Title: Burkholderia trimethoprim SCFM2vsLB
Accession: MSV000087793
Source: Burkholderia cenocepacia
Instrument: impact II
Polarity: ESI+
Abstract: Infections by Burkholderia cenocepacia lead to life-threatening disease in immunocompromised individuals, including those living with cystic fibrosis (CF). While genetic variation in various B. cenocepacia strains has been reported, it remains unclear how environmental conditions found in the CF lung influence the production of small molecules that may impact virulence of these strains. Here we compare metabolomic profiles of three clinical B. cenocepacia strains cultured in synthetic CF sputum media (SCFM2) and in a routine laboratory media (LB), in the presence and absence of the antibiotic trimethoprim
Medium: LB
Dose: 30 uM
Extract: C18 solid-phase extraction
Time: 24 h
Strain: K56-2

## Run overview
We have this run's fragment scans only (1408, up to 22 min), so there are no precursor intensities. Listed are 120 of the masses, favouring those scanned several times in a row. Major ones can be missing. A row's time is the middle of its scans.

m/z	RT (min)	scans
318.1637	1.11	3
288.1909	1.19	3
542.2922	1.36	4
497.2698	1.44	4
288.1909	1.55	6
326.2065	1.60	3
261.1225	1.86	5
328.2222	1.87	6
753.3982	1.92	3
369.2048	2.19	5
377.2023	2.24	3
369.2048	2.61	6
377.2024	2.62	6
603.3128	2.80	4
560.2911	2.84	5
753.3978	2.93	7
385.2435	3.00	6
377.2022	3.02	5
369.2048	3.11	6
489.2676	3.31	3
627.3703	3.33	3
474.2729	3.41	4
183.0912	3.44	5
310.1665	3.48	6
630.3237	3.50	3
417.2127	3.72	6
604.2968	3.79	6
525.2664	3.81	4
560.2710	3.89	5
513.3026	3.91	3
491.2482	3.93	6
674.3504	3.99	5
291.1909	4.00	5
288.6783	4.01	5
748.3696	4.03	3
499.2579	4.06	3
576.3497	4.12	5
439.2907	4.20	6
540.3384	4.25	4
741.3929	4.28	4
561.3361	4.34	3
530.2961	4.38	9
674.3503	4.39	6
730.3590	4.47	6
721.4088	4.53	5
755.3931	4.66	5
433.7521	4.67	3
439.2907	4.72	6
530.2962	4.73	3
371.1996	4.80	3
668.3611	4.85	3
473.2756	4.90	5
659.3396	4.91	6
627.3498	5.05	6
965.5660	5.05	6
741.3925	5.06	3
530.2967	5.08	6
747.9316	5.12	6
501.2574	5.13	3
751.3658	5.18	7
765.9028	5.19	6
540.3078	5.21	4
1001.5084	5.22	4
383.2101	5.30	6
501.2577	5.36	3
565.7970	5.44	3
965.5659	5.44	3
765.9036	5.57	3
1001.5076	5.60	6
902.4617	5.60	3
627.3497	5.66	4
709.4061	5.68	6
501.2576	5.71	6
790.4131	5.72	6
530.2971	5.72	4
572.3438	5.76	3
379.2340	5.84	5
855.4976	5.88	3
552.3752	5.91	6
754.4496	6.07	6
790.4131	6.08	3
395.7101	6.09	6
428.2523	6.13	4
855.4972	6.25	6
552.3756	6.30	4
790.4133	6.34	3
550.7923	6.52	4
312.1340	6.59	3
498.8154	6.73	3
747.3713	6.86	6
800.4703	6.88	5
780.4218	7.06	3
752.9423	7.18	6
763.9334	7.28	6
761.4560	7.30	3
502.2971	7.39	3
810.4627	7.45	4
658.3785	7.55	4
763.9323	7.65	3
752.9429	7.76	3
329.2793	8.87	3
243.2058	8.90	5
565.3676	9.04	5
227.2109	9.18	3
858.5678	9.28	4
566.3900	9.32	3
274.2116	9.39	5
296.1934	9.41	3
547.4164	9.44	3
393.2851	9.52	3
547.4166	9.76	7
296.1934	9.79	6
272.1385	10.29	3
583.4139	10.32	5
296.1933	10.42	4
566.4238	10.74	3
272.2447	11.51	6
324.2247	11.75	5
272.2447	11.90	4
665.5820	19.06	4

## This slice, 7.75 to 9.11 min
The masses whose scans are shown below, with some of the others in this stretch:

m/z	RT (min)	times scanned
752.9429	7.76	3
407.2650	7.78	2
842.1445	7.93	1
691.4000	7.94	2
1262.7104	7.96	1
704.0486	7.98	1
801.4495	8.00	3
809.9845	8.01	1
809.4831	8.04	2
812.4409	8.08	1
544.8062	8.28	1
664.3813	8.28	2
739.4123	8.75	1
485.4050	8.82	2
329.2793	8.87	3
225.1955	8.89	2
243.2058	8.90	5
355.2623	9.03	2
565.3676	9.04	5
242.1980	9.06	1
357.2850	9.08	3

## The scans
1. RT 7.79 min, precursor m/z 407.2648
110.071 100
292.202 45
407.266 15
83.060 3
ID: Ion formula probably C21H35N4O4+.
Assigned peaks: 407.266 C21H35N4O4+ precursor; 292.202 C16H26N3O2+ (C5H9NO2 lost); 110.071 C5H8N3+

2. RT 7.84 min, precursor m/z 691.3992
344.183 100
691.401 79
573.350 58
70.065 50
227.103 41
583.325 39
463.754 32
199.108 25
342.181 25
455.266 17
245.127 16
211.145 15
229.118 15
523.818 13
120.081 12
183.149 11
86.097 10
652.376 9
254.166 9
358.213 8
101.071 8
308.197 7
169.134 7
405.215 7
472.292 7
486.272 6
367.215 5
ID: Fragments with one fitting formula: 169.134 C9H17N2O+, 120.081 C8H10N+, 101.071 C4H9N2O+, 86.097 C5H12N+, 70.065 C4H8N+. Possible markers: 70.065 (proline immonium).

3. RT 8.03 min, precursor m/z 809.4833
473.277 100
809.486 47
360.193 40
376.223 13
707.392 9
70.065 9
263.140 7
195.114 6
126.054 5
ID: Fragments with one fitting formula: 126.054 C6H8NO2+, 70.065 C4H8N+.

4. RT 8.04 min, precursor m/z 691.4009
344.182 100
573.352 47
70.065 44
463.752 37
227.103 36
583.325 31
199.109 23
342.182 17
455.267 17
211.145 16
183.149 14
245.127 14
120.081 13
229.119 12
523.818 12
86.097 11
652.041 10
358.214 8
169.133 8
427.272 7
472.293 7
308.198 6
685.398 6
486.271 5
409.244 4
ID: Fragments with one fitting formula: 169.133 C9H17N2O+, 120.081 C8H10N+, 86.097 C5H12N+, 70.065 C4H8N+. Possible markers: 70.065 (proline immonium).

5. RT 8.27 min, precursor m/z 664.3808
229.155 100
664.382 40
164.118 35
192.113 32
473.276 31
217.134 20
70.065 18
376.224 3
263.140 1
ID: Ion C35H50N7O6+, likely [M+H]+ of C35H49N7O6; structure open. Likely class: Carboxylic acids and derivatives.
Assigned peaks: 664.382 C35H50N7O6+ precursor; 473.276 C25H37N4O5+ (C10H13N3O lost); 229.155 C11H21N2O3+; 217.134 C13H17N2O+; 192.113 C10H14N3O+; 164.118 C9H14N3+; 70.065 C4H8N+

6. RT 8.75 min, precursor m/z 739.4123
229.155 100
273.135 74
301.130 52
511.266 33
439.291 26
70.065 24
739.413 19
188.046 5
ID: Ion C37H55N8O8+, likely [M+H]+ of C37H54N8O8; structure open. Likely class: Carboxylic acids and derivatives.
Assigned peaks: 739.413 C37H55N8O8+ precursor; 511.266 C26H35N6O5+; 301.130 C15H17N4O3+; 273.135 C14H17N4O2+; 229.155 C11H21N2O3+; 188.046 C9H6N3O2+; 70.065 C4H8N+

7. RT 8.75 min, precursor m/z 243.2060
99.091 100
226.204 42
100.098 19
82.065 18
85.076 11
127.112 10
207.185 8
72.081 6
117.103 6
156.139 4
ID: Ion formula probably C13H27N2O2+.
Assigned peaks: 207.185 C13H23N2+ (2 H2O lost); 127.112 C8H15O+ (C5H12N2O lost); 117.103 C5H13N2O+ (C8H14O lost); 99.091 C5H11N2+ (C8H16O2 lost); 85.076 C4H9N2+ (C9H18O2 lost); 82.065 C5H8N+ (C8H19NO2 lost); 72.081 C4H10N+ (C9H17NO2 lost)

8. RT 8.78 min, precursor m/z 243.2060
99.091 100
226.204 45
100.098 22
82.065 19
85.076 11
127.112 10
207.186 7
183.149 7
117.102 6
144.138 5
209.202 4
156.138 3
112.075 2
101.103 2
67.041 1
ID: Ion formula probably C13H27N2O2+.
Assigned peaks: 207.186 C13H23N2+ (2 H2O lost); 183.149 C10H19N2O+ (C3H8O lost); 144.138 C8H18NO+ (C5H9NO lost); 127.112 C8H15O+ (C5H12N2O lost); 117.102 C5H13N2O+ (C8H14O lost); 99.091 C5H11N2+ (C8H16O2 lost); 85.076 C4H9N2+ (C9H18O2 lost); 82.065 C5H8N+ (C8H19NO2 lost)

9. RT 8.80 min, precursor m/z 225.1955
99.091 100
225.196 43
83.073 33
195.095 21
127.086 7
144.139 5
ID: Ion C13H25N2O+, likely [M+H]+ of C13H24N2O; structure open.
Structure candidates for C13H24N2O [M+H]+, most likely first: N-(cyclopentylideneamino)octanamide, CCCCCCCC(=O)NN=C1CCCC1, p=0.10; CCCC(CCC)C(=O)NN=C1CCCC1 (in silico), p=0.03; other, p=0.87
Assigned peaks: 225.196 C13H25N2O+ precursor; 144.139 C8H18NO+ (C5H7N lost); 127.086 C6H11N2O+ (C7H14 lost); 99.091 C5H11N2+ (C8H14O lost)

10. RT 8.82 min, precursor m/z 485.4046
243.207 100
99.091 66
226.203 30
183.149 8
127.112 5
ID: The ion at 243.207 would be the monomer if this is a proton-bound dimer. Fragments with one fitting formula: 99.091 C5H11N2+. Ranked ion formulas (unconfirmed): C26H53N4O4+ 0.17.

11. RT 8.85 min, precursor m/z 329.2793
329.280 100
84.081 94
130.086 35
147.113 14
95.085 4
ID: [M+H]+ of C18H36N2O3; a weak lead is Lauroyl Lysine, CCCCCCCCCCCC(=O)NCCCCC(N)C(=O)O or something close to it. Likely class: Carboxylic acids and derivatives.
Assigned peaks: 329.280 C18H37N2O3+ precursor; 147.113 C6H15N2O2+ (C12H22O lost); 130.086 C6H12NO2+ (C12H25NO lost); 95.085 C7H11+; 84.081 C5H10N+

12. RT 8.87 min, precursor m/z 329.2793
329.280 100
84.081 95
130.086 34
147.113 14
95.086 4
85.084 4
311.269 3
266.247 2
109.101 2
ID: [M+H]+ of C18H36N2O3; a weak lead is Lauroyl Lysine, CCCCCCCCCCCC(=O)NCCCCC(N)C(=O)O or something close to it.
Assigned peaks: 329.280 C18H37N2O3+ precursor; 147.113 C6H15N2O2+ (C12H22O lost); 130.086 C6H12NO2+ (C12H25NO lost); 95.086 C7H11+; 84.081 C5H10N+

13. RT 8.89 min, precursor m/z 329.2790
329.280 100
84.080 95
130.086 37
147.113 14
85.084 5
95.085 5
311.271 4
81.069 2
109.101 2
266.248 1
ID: [M+H]+ of C18H36N2O3; a weak lead is Lauroyl Lysine, CCCCCCCCCCCC(=O)NCCCCC(N)C(=O)O or something close to it. Likely class: Carboxylic acids and derivatives.
Assigned peaks: 329.280 C18H37N2O3+ precursor; 147.113 C6H15N2O2+ (C12H22O lost); 130.086 C6H12NO2+ (C12H25NO lost); 95.085 C7H11+; 84.080 C5H10N+

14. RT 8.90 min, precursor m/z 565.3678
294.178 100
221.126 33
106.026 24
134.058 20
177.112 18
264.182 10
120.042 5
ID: Ion formula probably C26H50N6NaO6+.
Assigned peaks: 294.178 C13H25N3NaO3+; 264.182 C13H22N5O+; 221.126 C10H18N2NaO2+; 134.058 C6H9NNaO+; 120.042 C5H7NNaO+; 106.026 C4H5NNaO+

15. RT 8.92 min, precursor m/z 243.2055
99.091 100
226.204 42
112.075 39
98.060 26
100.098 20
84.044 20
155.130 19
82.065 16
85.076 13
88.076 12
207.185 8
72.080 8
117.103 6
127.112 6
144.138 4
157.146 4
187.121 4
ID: Ion formula probably C13H27N2O2+. Another ion of the same compound would help confirm this.
Assigned peaks: 207.185 C13H23N2+ (2 H2O lost); 144.138 C8H18NO+ (C5H9NO lost); 127.112 C8H15O+ (C5H12N2O lost); 117.103 C5H13N2O+ (C8H14O lost); 112.075 C6H10NO+ (C7H17NO lost); 99.091 C5H11N2+ (C8H16O2 lost); 98.060 C5H8NO+ (C8H19NO lost); 88.076 C4H10NO+ (C9H17NO lost); 85.076 C4H9N2+ (C9H18O2 lost); 84.044 C4H6NO+ (C9H21NO lost); 82.065 C5H8N+ (C8H19NO2 lost); 72.080 C4H10N+ (C9H17NO2 lost)

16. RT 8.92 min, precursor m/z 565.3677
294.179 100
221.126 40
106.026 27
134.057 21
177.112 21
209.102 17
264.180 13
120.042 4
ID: Ion formula probably C26H50N6NaO6+.
Assigned peaks: 294.179 C13H25N3NaO3+; 221.126 C10H18N2NaO2+; 134.057 C6H9NNaO+; 120.042 C5H7NNaO+; 106.026 C4H5NNaO+

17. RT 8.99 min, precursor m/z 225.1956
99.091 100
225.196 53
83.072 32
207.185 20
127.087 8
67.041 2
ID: Ion C13H25N2O+, likely [M+H]+ of C13H24N2O; structure open.
Structure candidates for C13H24N2O [M+H]+, most likely first: N-(cyclopentylideneamino)octanamide, CCCCCCCC(=O)NN=C1CCCC1, p=0.10; CCCC(CCC)C(=O)NN=C1CCCC1 (in silico), p=0.03; other, p=0.87
Assigned peaks: 225.196 C13H25N2O+ precursor; 207.185 C13H23N2+ (H2O lost); 127.087 C6H11N2O+ (C7H14 lost); 99.091 C5H11N2+ (C8H14O lost)

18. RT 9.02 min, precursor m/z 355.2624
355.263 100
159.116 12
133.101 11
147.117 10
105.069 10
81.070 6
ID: Ion formula probably C24H35O2+.
Structure candidates, most likely first: C=CC=C1CCC2C3CC=C4CC(OC(C)=O)CCC4(C)C3CCC12C as [M+H]+, p=0.13; CC1(C2CCC3C4CC=C5CC(O)CCC5(C)C4CCC32C)CCC(=O)O1 as [M+H-H2O]+, p=0.04; C=C(CO)C1C(C)CC2C3CCC(=CC=O)C(C)(C=CC)C3=CCC21C as [M+H]+, p=0.04; other, p=0.79
Assigned peaks: 355.263 C24H35O2+ precursor; 159.116 C12H15+ (C12H20O2 lost); 147.117 C11H15+; 133.101 C10H13+; 105.069 C8H9+; 81.070 C6H9+

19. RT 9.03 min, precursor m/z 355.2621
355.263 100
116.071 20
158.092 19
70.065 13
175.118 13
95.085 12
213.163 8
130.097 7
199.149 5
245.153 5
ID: Fragments with one fitting formula: 130.097 C5H12N3O+, 116.071 C5H10NO2+, 95.085 C7H11+, 70.065 C4H8N+. Possible markers: 70.065 (proline immonium).

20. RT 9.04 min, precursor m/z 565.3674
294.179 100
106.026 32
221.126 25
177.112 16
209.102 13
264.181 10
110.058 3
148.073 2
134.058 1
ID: Ion formula probably C26H50N6NaO6+.
Assigned peaks: 294.179 C13H25N3NaO3+; 264.181 C12H26NO5+; 221.126 C10H18N2NaO2+; 209.102 C8H17O6+; 106.026 C4H5NNaO+

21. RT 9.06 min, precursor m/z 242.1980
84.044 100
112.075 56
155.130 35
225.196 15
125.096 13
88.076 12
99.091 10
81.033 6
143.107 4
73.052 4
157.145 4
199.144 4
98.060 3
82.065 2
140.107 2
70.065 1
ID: Fragments with one fitting formula: 99.091 C5H11N2+.

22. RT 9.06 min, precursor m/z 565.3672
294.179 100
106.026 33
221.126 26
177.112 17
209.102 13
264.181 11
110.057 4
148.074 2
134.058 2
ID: Ion formula probably C26H50N6NaO6+.
Assigned peaks: 294.179 C13H25N3NaO3+; 221.126 C10H18N2NaO2+; 106.026 C4H5NNaO+

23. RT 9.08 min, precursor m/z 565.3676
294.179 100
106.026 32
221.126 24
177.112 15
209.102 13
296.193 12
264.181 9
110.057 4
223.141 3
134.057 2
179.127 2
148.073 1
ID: Ion formula probably C26H50N6NaO6+.
Assigned peaks: 294.179 C13H25N3NaO3+; 221.126 C10H18N2NaO2+; 209.102 C8H17O6+; 106.026 C4H5NNaO+

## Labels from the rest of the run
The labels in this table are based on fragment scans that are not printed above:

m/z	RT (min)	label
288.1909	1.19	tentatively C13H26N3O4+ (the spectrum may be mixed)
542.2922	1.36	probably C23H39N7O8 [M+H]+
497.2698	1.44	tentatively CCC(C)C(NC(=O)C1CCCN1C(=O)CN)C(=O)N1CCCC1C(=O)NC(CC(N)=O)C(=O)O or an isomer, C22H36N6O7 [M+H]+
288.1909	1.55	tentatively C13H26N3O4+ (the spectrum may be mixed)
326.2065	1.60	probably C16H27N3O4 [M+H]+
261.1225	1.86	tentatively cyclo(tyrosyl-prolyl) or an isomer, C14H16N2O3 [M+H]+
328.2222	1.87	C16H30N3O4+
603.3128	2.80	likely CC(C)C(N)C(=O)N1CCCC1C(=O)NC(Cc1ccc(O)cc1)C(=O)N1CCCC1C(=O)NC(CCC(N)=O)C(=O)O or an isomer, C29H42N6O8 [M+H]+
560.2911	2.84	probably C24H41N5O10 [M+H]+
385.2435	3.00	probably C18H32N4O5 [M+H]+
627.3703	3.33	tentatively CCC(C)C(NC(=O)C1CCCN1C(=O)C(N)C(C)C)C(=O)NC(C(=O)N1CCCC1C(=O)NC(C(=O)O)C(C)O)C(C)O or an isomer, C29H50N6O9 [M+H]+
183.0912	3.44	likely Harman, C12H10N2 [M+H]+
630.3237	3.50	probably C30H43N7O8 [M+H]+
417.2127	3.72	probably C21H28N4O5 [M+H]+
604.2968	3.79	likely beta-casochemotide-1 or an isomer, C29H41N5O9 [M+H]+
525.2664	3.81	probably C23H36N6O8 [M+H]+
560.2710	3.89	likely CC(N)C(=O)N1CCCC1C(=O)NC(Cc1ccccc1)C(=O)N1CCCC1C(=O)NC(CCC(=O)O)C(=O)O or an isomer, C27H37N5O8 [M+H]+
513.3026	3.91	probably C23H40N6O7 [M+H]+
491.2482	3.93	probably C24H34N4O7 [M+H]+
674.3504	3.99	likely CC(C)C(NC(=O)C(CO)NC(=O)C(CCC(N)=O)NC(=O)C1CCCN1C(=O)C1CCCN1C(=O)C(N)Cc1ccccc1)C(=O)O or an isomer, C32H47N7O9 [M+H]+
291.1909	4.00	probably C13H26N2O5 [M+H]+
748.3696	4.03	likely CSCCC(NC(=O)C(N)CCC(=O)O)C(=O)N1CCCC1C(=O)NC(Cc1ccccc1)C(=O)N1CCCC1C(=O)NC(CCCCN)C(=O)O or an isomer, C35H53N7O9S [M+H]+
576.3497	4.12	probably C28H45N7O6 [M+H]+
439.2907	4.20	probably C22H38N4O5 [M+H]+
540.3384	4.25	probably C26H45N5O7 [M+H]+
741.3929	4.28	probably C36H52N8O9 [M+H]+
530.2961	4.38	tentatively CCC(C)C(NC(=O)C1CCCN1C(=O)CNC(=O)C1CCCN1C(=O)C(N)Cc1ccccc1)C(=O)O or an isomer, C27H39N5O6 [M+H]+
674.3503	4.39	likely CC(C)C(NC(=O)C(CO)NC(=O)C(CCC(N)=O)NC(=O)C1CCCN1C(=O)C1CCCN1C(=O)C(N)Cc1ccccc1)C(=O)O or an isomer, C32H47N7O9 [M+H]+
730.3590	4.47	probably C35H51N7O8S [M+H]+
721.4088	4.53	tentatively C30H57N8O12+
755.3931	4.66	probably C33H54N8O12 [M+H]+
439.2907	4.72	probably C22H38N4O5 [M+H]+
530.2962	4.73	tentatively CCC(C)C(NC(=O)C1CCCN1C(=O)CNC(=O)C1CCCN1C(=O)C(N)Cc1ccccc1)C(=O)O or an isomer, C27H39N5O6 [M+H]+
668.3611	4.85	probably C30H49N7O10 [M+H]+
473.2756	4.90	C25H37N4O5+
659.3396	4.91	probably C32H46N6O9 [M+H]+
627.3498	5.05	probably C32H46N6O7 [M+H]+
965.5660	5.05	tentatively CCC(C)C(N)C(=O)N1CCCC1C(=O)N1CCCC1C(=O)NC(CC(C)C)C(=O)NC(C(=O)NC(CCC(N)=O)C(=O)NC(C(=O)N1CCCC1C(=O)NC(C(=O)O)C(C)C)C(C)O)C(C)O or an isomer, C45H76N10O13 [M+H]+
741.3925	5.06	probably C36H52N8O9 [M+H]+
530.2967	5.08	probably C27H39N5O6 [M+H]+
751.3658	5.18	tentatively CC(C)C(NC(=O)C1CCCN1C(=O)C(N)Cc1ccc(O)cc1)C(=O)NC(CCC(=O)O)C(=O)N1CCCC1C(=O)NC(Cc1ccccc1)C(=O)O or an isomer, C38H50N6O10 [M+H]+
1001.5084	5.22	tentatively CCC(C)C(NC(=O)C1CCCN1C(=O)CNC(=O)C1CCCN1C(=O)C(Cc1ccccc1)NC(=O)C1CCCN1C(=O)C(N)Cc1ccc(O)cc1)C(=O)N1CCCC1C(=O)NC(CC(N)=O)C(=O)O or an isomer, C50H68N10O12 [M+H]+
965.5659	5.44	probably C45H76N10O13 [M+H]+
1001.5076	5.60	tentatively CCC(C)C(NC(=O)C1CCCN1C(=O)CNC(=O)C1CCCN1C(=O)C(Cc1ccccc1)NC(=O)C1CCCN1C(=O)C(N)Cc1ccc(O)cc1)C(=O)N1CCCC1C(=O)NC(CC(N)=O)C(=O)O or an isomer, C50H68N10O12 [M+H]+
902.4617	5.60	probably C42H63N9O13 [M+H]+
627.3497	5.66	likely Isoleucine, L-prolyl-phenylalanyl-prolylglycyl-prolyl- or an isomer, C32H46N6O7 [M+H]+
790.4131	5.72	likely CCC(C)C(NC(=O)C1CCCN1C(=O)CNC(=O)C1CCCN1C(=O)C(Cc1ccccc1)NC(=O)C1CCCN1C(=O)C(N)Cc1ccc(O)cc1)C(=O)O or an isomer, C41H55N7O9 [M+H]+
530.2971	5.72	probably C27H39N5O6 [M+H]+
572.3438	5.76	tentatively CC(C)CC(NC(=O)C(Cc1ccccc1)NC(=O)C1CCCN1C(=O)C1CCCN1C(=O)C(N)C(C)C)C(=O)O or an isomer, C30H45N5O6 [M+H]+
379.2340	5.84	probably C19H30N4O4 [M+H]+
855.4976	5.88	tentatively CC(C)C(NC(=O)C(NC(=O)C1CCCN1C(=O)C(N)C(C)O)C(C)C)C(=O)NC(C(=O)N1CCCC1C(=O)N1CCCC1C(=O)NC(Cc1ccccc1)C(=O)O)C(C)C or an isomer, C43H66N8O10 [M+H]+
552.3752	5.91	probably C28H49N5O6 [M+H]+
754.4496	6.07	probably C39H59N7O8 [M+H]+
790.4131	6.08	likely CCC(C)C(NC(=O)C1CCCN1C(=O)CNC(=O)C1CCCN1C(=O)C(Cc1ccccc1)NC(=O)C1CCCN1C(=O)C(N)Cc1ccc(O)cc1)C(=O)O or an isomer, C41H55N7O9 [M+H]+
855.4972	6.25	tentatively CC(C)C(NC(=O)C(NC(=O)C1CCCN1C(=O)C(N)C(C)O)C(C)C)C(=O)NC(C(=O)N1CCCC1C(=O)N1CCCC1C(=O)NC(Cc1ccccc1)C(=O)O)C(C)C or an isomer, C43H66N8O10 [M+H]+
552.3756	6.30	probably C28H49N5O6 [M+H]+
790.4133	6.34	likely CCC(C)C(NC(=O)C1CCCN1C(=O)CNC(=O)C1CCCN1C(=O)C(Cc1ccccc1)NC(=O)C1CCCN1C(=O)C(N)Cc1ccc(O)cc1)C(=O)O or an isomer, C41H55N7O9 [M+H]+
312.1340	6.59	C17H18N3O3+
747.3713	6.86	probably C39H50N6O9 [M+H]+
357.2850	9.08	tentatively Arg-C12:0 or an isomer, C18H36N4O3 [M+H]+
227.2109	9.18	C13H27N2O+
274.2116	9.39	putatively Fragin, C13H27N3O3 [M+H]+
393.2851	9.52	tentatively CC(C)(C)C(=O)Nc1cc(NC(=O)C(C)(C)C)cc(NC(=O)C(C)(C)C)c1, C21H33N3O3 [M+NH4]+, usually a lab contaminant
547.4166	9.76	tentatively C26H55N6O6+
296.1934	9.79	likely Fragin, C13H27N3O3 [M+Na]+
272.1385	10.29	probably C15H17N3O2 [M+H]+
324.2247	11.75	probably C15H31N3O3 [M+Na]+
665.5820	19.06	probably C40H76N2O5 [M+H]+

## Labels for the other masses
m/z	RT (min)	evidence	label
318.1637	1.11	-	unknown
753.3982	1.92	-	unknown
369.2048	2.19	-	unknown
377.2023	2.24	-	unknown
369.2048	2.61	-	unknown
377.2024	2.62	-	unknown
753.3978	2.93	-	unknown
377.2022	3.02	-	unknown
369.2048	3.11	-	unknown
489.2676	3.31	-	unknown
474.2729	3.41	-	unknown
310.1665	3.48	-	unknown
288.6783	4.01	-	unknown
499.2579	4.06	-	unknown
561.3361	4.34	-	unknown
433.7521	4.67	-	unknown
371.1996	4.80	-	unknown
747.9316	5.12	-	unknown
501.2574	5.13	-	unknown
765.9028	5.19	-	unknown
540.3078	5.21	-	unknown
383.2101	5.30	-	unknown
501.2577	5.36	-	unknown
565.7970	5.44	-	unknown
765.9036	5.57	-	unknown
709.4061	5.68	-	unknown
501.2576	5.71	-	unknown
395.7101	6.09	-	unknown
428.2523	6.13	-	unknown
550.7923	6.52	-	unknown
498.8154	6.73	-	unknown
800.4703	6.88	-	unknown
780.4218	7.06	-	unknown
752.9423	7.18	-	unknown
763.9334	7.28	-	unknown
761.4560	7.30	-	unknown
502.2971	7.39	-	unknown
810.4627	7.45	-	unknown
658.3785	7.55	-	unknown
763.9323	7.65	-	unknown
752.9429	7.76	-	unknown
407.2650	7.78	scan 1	tentatively C21H35N4O4+
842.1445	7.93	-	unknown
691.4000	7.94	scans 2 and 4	unknown
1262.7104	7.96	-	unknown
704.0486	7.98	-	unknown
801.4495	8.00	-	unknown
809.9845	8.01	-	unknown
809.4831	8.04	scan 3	unknown
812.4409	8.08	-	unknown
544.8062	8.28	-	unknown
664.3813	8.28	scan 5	probably C35H49N7O6 [M+H]+
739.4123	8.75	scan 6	probably C37H54N8O8 [M+H]+
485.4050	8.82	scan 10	unknown
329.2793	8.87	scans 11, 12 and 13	tentatively Lauroyl Lysine or an isomer, C18H36N2O3 [M+H]+
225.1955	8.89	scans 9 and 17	probably C13H24N2O [M+H]+
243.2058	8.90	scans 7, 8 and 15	tentatively C13H27N2O2+
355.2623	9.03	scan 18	tentatively C24H35O2+
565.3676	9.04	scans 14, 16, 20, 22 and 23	tentatively C26H50N6NaO6+
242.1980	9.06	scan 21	unknown
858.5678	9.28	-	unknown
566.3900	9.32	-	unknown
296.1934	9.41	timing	probably [M+Na]+ of the molecule that gives 274.2116 (putatively Fragin)
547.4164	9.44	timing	probably [2M+H]+ of the molecule that gives 274.2116 (putatively Fragin)
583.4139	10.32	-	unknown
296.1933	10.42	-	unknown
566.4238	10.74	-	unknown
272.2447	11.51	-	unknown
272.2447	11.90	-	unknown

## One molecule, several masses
- At 9.39 min, 3 masses probably come from one molecule, putatively Fragin (C13H27N3O3): 274.2116 [M+H]+, 296.1934 [M+Na]+ and 547.4164 [2M+H]+.